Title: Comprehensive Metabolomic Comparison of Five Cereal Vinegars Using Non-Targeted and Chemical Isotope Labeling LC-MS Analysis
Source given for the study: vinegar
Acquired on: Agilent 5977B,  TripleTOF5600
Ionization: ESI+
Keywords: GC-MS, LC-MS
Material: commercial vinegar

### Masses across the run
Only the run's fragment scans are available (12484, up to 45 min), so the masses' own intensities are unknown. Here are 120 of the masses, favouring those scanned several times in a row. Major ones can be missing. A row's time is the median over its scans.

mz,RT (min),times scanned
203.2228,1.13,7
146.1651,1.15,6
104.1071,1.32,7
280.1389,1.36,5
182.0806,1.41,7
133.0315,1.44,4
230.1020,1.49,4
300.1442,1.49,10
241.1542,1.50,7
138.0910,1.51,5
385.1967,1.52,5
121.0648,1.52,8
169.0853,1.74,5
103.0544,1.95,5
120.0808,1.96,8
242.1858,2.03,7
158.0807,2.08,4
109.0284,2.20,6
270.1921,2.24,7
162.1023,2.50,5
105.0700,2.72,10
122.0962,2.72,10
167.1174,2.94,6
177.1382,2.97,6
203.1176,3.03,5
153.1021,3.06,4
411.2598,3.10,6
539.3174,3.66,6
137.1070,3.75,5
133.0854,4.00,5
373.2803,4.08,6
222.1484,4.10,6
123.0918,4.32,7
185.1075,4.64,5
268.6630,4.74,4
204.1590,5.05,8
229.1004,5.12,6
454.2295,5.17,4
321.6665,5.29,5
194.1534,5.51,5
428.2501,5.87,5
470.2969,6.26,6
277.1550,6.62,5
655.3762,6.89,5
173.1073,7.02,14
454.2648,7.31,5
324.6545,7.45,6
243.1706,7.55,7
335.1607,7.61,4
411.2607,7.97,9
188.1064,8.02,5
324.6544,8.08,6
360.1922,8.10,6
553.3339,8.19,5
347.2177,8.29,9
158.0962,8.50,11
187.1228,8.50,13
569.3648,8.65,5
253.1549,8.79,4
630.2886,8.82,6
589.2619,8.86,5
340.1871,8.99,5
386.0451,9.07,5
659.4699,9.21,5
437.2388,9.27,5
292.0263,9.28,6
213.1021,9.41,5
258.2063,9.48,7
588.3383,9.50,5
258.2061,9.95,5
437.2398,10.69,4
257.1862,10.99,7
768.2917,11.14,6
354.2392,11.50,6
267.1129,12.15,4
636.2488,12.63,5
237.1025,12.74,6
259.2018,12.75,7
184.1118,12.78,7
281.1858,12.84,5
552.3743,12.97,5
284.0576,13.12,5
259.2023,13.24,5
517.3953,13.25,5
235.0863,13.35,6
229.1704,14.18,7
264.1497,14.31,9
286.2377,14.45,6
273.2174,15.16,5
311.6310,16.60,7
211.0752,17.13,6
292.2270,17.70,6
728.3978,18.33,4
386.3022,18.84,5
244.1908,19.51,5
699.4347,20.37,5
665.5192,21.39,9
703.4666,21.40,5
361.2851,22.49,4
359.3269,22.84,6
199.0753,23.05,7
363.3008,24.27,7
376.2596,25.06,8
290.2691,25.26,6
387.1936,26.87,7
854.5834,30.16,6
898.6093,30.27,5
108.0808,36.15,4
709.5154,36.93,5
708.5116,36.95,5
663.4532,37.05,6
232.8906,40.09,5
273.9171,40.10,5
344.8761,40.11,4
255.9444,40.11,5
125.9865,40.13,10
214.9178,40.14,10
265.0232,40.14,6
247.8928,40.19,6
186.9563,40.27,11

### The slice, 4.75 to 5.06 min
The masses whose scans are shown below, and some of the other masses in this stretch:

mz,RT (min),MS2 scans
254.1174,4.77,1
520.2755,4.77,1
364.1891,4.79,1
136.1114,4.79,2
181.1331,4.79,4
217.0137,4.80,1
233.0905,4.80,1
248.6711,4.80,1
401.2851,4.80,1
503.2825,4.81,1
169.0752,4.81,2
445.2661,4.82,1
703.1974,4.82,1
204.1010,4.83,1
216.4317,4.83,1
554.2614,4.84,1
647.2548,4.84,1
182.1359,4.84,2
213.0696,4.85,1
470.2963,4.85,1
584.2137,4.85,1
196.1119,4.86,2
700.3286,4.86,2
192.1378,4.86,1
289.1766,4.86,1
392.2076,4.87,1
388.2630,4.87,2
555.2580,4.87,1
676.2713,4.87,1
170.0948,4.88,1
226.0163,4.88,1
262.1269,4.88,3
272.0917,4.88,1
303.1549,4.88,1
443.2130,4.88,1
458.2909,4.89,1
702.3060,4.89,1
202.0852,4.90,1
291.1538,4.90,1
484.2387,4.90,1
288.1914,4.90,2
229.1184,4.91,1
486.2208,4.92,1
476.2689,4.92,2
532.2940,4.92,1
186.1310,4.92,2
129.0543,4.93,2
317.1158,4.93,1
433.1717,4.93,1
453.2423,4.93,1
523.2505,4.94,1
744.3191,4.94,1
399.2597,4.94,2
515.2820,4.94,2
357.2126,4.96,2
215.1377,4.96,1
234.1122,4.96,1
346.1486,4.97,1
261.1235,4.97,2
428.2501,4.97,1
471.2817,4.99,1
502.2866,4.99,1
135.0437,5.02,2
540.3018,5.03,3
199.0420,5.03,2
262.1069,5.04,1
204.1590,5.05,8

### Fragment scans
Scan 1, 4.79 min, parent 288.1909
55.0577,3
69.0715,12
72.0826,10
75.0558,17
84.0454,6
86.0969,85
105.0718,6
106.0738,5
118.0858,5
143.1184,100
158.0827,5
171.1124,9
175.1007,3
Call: C13H26N3O4+; most likely C13H25N3O4 as [M+H]+. No structure assigned. Confidence 0.96.
Possible structures for C13H25N3O4 [M+H]+ (probability): Gly-Ile-Val, CCC(C)C(NC(=O)CN)C(=O)NC(C(=O)O)C(C)C (0.23) | Gly-Leu-Val, CC(C)CC(NC(=O)CN)C(=O)NC(C(=O)O)C(C)C (0.07) | something else (0.70)
Annotated peaks: 171.1124: C8H15N2O2+ | 143.1184: C7H15N2O+ | 118.0858: C5H12NO2+ | 86.0969: C5H12N+ | 84.0454: C4H6NO+ | 75.0558: C2H7N2O+

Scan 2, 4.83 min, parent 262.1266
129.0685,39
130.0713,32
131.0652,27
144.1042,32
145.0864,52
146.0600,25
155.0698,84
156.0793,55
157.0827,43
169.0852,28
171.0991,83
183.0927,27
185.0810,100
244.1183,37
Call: No confident match or formula.

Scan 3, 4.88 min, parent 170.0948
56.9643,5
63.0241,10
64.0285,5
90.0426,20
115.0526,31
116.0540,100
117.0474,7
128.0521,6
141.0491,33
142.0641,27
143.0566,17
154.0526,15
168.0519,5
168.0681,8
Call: Ion formula probably C10H13NNa+. This ion alone may not settle the call.

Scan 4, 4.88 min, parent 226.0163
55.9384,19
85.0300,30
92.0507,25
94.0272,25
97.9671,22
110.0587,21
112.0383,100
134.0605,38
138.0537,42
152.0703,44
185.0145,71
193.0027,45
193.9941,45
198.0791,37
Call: Low-mass fragments fit 92.0507 C6H6N+.

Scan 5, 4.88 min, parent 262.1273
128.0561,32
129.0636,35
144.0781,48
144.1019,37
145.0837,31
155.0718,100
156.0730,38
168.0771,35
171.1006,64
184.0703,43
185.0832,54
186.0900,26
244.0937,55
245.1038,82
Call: Candidate ion formulas, none certain: C11H20NO6+ 0.40.

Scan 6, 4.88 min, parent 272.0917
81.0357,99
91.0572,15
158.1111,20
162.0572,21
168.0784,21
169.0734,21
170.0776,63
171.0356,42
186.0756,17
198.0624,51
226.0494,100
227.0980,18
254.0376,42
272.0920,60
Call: Losses from the precursor: C2H6O to 226.0494.

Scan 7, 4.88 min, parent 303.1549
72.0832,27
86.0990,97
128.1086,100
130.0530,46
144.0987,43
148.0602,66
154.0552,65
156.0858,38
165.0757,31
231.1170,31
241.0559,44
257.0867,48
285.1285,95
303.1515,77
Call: No confident match or formula.

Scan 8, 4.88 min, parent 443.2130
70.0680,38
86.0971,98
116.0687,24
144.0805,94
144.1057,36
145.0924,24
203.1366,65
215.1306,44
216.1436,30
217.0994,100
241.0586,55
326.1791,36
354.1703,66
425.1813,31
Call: Low-mass fragments fit 144.0805 C10H10N+, 86.0971 C5H12N+.

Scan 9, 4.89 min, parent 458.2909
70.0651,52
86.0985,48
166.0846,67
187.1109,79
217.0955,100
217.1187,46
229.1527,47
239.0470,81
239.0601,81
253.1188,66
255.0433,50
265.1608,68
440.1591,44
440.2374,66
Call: Low-mass fragments fit 70.0651 C4H8N+.

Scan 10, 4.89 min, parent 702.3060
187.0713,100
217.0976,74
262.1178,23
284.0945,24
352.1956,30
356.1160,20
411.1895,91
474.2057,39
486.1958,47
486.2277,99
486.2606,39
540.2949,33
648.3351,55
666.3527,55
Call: Unknown.

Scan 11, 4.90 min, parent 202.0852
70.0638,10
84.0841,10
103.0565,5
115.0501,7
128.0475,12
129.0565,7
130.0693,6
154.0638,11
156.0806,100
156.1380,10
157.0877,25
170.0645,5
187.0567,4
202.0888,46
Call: C12H12NO2+; most likely C12H11NO2 as [M+H]+. No structure assigned. Confidence 0.95.
Annotated peaks: 157.0877: C11H11N+• | 156.0806: C11H10N+

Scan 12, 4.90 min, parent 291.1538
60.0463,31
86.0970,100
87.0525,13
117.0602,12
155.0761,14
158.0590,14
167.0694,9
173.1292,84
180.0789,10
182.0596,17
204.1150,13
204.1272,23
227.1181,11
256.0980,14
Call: Low-mass fragments fit 86.0970 C5H12N+.

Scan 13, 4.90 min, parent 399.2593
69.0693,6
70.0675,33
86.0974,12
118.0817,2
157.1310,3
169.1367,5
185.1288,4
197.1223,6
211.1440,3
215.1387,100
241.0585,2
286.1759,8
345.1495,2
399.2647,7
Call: C19H35N4O5+; most likely C19H34N4O5 as [M+H]+. No structure assigned. Confidence 0.98. Likely class: Polypeptides.
Possible structures for C19H34N4O5 [M+H]+ (probability): CCC(C)C(N)C(=O)NC(C)C(=O)N1CCCC1C(=O)NC(C(=O)O)C(C)C (in silico) (0.15) | something else (0.85)
Annotated peaks: 399.2647: precursor | 286.1759: C13H24N3O4+ | 215.1387: C10H19N2O3+ | 86.0974: C5H12N+ | 69.0693: C5H9+

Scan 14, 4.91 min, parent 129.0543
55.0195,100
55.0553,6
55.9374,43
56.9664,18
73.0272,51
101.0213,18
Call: Ion formula probably C6H9O3+. Some main peaks are unassigned, so the spectrum may be mixed.

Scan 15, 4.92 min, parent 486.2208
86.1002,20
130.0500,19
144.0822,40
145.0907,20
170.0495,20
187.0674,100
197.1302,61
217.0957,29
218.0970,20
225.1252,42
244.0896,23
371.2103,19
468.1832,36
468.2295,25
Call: Low-mass fragments fit 130.0500 C5H8NO3+.

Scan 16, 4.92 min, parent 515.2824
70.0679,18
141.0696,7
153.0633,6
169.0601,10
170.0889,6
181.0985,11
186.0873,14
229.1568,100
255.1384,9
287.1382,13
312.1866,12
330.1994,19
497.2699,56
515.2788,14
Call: Candidate ion formulas, none certain: C25H40N4NaO6+ 0.20. Losses from the precursor: H2O to 497.2699. Low-mass fragments fit 141.0696 C11H9+.

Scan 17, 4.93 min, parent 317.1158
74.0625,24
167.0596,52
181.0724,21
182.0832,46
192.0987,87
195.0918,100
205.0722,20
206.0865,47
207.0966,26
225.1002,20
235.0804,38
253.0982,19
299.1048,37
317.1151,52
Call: Candidate ion formulas, none certain: C13H21N2O5S+ 0.35. Losses from the precursor: H2O to 299.1048.

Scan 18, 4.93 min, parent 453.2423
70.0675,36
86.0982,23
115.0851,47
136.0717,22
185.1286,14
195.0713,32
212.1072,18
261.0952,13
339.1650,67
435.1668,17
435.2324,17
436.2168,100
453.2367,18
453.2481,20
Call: Losses from the precursor: NH3 to 436.2168, H2O to 435.2324.

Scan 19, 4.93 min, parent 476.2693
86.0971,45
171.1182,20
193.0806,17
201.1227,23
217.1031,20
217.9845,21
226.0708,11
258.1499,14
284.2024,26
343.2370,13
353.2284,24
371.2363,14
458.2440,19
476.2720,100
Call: Low-mass fragments fit 86.0971 C5H12N+.

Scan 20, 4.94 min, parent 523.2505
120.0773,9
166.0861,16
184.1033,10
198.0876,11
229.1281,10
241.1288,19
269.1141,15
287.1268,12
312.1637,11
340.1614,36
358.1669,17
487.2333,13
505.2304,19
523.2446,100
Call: No annotation.

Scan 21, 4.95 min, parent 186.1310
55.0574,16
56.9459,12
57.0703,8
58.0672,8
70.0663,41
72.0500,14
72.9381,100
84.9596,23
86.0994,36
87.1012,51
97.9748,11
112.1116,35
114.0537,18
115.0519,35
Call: Ion formula probably C10H20NS+. A better scan would help confirm this. Some main peaks are unassigned, so the spectrum may be mixed.

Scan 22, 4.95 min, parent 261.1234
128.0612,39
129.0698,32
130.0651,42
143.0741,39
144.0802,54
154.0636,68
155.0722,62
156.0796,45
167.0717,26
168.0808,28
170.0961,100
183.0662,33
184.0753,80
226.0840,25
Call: Ion C14H17N2O3+; neutral C14H16N2O3, RDBE 8; structure open.
Annotated peaks: 184.0753: C12H10NO+ | 170.0961: C12H12N+ | 168.0808: C12H10N+ | 167.0717: C12H9N+• | 155.0722: C11H9N+• | 154.0636: C8H10O3+• | 144.0802: C10H10N+ | 143.0741: C10H9N+• | 130.0651: C9H8N+ | 129.0698: C10H9+ | 128.0612: C10H8+•

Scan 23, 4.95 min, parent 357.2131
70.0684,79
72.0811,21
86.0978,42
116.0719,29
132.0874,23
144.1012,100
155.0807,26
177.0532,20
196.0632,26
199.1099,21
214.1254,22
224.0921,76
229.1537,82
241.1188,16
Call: Ion formula probably C16H29N4O5+. Confidence 0.57.
Possible structures for C16H28N4O5 [M+H]+ (probability): Gln-Pro-Ile, CCC(C)C(NC(=O)C1CCCN1C(=O)C(N)CCC(N)=O)C(=O)O (0.10) | CCC(C)C(NC(=O)C1CCCN1C(=O)CNC(=O)C(C)N)C(=O)O (0.05) | Gln-Leu-Pro, CC(C)CC(NC(=O)C(N)CCC(N)=O)C(=O)N1CCCC1C(=O)O (0.04) | something else (0.81)
Annotated peaks: 241.1188: C11H17N2O4+ | 229.1537: C11H21N2O3+ | 224.0921: C11H14NO4+ | 196.0632: C12H8N2O+• | 177.0532: C8H7N3O2+• | 155.0807: C7H11N2O2+ | 144.1012: C7H14NO2+ | 72.0811: C4H10N+

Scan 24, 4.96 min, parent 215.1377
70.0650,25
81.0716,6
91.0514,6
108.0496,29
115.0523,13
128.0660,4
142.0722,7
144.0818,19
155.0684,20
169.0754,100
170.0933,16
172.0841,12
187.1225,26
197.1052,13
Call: Low-mass fragments fit 70.0650 C4H8N+.

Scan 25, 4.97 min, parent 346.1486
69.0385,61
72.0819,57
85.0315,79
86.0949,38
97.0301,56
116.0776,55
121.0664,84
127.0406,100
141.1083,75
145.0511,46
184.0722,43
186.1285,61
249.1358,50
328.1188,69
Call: Low-mass fragments fit 72.0819 C4H10N+.

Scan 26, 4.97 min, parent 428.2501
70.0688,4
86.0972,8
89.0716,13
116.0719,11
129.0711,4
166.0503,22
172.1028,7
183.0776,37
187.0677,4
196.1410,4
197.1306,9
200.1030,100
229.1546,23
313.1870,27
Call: C19H34N5O6+; most likely C19H33N5O6 as [M+H]+. No structure assigned. Confidence 0.98.
Possible structures for C19H33N5O6 [M+H]+ (probability): CC(C)CC(NC(=O)C(CCC(N)=O)NC(=O)C(C)N)C(=O)N1CCCC1C(=O)O (in silico) (0.06) | CCC(C)C(NC(=O)C(CCC(N)=O)NC(=O)C(C)N)C(=O)N1CCCC1C(=O)O (in silico) (0.06) | something else (0.88)
Annotated peaks: 313.1870: C14H25N4O4+ | 229.1546: C11H21N2O3+ | 200.1030: C8H14N3O3+ | 183.0776: C8H11N2O3+ | 166.0503: C8H8NO3+ | 129.0711: C10H9+ | 89.0716: C3H9N2O+ | 86.0972: C5H12N+

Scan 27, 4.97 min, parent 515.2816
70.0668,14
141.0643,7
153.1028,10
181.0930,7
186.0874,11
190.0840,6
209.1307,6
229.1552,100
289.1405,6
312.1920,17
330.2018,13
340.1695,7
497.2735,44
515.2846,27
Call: Candidate ion formulas, none certain: C25H40N4NaO6+ 0.08. Losses from the precursor: H2O to 497.2735.

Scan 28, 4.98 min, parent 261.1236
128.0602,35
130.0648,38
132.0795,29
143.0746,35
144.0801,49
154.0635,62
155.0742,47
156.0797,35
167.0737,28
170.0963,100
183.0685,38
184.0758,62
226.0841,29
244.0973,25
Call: C14H17N2O3+ fits the precursor's mass; [M+H]+ of C14H16N2O3. Structure not assigned.
Annotated peaks: 244.0973: C14H14NO3+ | 184.0758: C12H10NO+ | 183.0685: C12H9NO+• | 170.0963: C12H12N+ | 167.0737: C12H9N+• | 156.0797: C11H10N+ | 154.0635: C8H10O3+• | 144.0801: C10H10N+ | 130.0648: C9H8N+

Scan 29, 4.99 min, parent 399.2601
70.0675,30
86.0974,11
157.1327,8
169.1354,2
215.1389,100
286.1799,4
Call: C19H35N4O5+; most likely C19H34N4O5 as [M+H]+. No structure assigned. Confidence 0.99. Likely class: Polypeptides.
Possible structures for C19H34N4O5 [M+H]+ (probability): CCC(C)C(N)C(=O)NC(C)C(=O)N1CCCC1C(=O)NC(C(=O)O)C(C)C (in silico) (0.15) | something else (0.85)
Annotated peaks: 215.1389: C10H19N2O3+ | 157.1327: C8H17N2O+ | 86.0974: C5H12N+

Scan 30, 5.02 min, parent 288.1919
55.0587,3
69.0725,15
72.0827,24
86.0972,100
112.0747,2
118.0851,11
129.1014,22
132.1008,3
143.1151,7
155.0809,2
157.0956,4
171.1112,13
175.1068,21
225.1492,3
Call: C13H26N3O4+; most likely C13H25N3O4 as [M+H]+. No structure assigned. Confidence 0.99.
Possible structures for C13H25N3O4 [M+H]+ (probability): Ile-Gly-Val, CCC(C)C(N)C(=O)NCC(=O)NC(C(=O)O)C(C)C (0.51) | Leu-Gly-Val, CC(C)CC(N)C(=O)NCC(=O)NC(C(=O)O)C(C)C (0.06) | something else (0.43)
Annotated peaks: 175.1068: C7H15N2O3+ | 129.1014: C6H13N2O+ | 118.0851: C5H12NO2+ | 86.0972: C5H12N+

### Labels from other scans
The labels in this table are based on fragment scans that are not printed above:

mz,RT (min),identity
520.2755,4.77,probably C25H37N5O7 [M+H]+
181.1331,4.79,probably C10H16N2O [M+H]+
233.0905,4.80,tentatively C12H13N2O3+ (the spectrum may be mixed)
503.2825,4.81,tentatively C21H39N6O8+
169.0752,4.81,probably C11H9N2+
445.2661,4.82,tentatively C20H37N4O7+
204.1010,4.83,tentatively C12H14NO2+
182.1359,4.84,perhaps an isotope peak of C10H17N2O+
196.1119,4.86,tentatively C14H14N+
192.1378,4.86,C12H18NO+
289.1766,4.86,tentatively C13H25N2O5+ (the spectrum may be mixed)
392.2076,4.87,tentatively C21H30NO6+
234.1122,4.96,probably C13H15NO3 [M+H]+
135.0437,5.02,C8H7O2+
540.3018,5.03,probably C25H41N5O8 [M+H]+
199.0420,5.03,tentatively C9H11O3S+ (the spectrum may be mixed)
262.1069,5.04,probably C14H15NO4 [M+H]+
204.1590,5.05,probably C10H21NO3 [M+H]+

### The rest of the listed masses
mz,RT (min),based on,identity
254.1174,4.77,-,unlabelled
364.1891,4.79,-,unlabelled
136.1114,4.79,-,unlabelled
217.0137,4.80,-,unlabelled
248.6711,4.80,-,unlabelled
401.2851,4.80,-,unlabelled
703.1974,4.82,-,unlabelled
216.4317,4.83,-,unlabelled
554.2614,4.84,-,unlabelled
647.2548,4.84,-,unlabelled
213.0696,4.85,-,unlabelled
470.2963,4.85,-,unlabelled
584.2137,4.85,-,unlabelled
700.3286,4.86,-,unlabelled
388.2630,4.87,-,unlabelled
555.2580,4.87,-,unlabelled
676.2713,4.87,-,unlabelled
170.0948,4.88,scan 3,tentatively C10H13NNa+
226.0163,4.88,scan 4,unlabelled
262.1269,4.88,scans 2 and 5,unlabelled
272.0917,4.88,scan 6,unlabelled
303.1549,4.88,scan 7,unlabelled
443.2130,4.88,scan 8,unlabelled
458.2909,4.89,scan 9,unlabelled
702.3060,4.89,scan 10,unlabelled
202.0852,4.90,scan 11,probably C12H11NO2 [M+H]+
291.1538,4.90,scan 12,unlabelled
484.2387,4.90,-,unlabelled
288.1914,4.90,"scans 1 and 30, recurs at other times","probably C13H25N3O4 [M+H]+ (perhaps background, or a peak's tail)"
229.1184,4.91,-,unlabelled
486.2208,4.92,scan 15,unlabelled
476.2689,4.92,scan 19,unlabelled
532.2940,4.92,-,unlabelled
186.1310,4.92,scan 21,tentatively C10H20NS+ (the spectrum may be mixed)
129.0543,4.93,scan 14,tentatively C6H9O3+ (the spectrum may be mixed)
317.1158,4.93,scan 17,unlabelled
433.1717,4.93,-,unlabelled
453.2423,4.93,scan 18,unlabelled
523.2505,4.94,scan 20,unlabelled
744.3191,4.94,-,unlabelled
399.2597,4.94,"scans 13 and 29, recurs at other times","probably C19H34N4O5 [M+H]+ (perhaps background, or a peak's tail)"
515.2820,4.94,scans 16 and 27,unlabelled
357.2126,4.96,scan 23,tentatively C16H29N4O5+
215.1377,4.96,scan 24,unlabelled
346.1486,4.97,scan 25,unlabelled
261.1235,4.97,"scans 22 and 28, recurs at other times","probably C14H16N2O3 [M+H]+ (perhaps background, or a peak's tail)"
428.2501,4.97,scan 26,probably C19H33N5O6 [M+H]+
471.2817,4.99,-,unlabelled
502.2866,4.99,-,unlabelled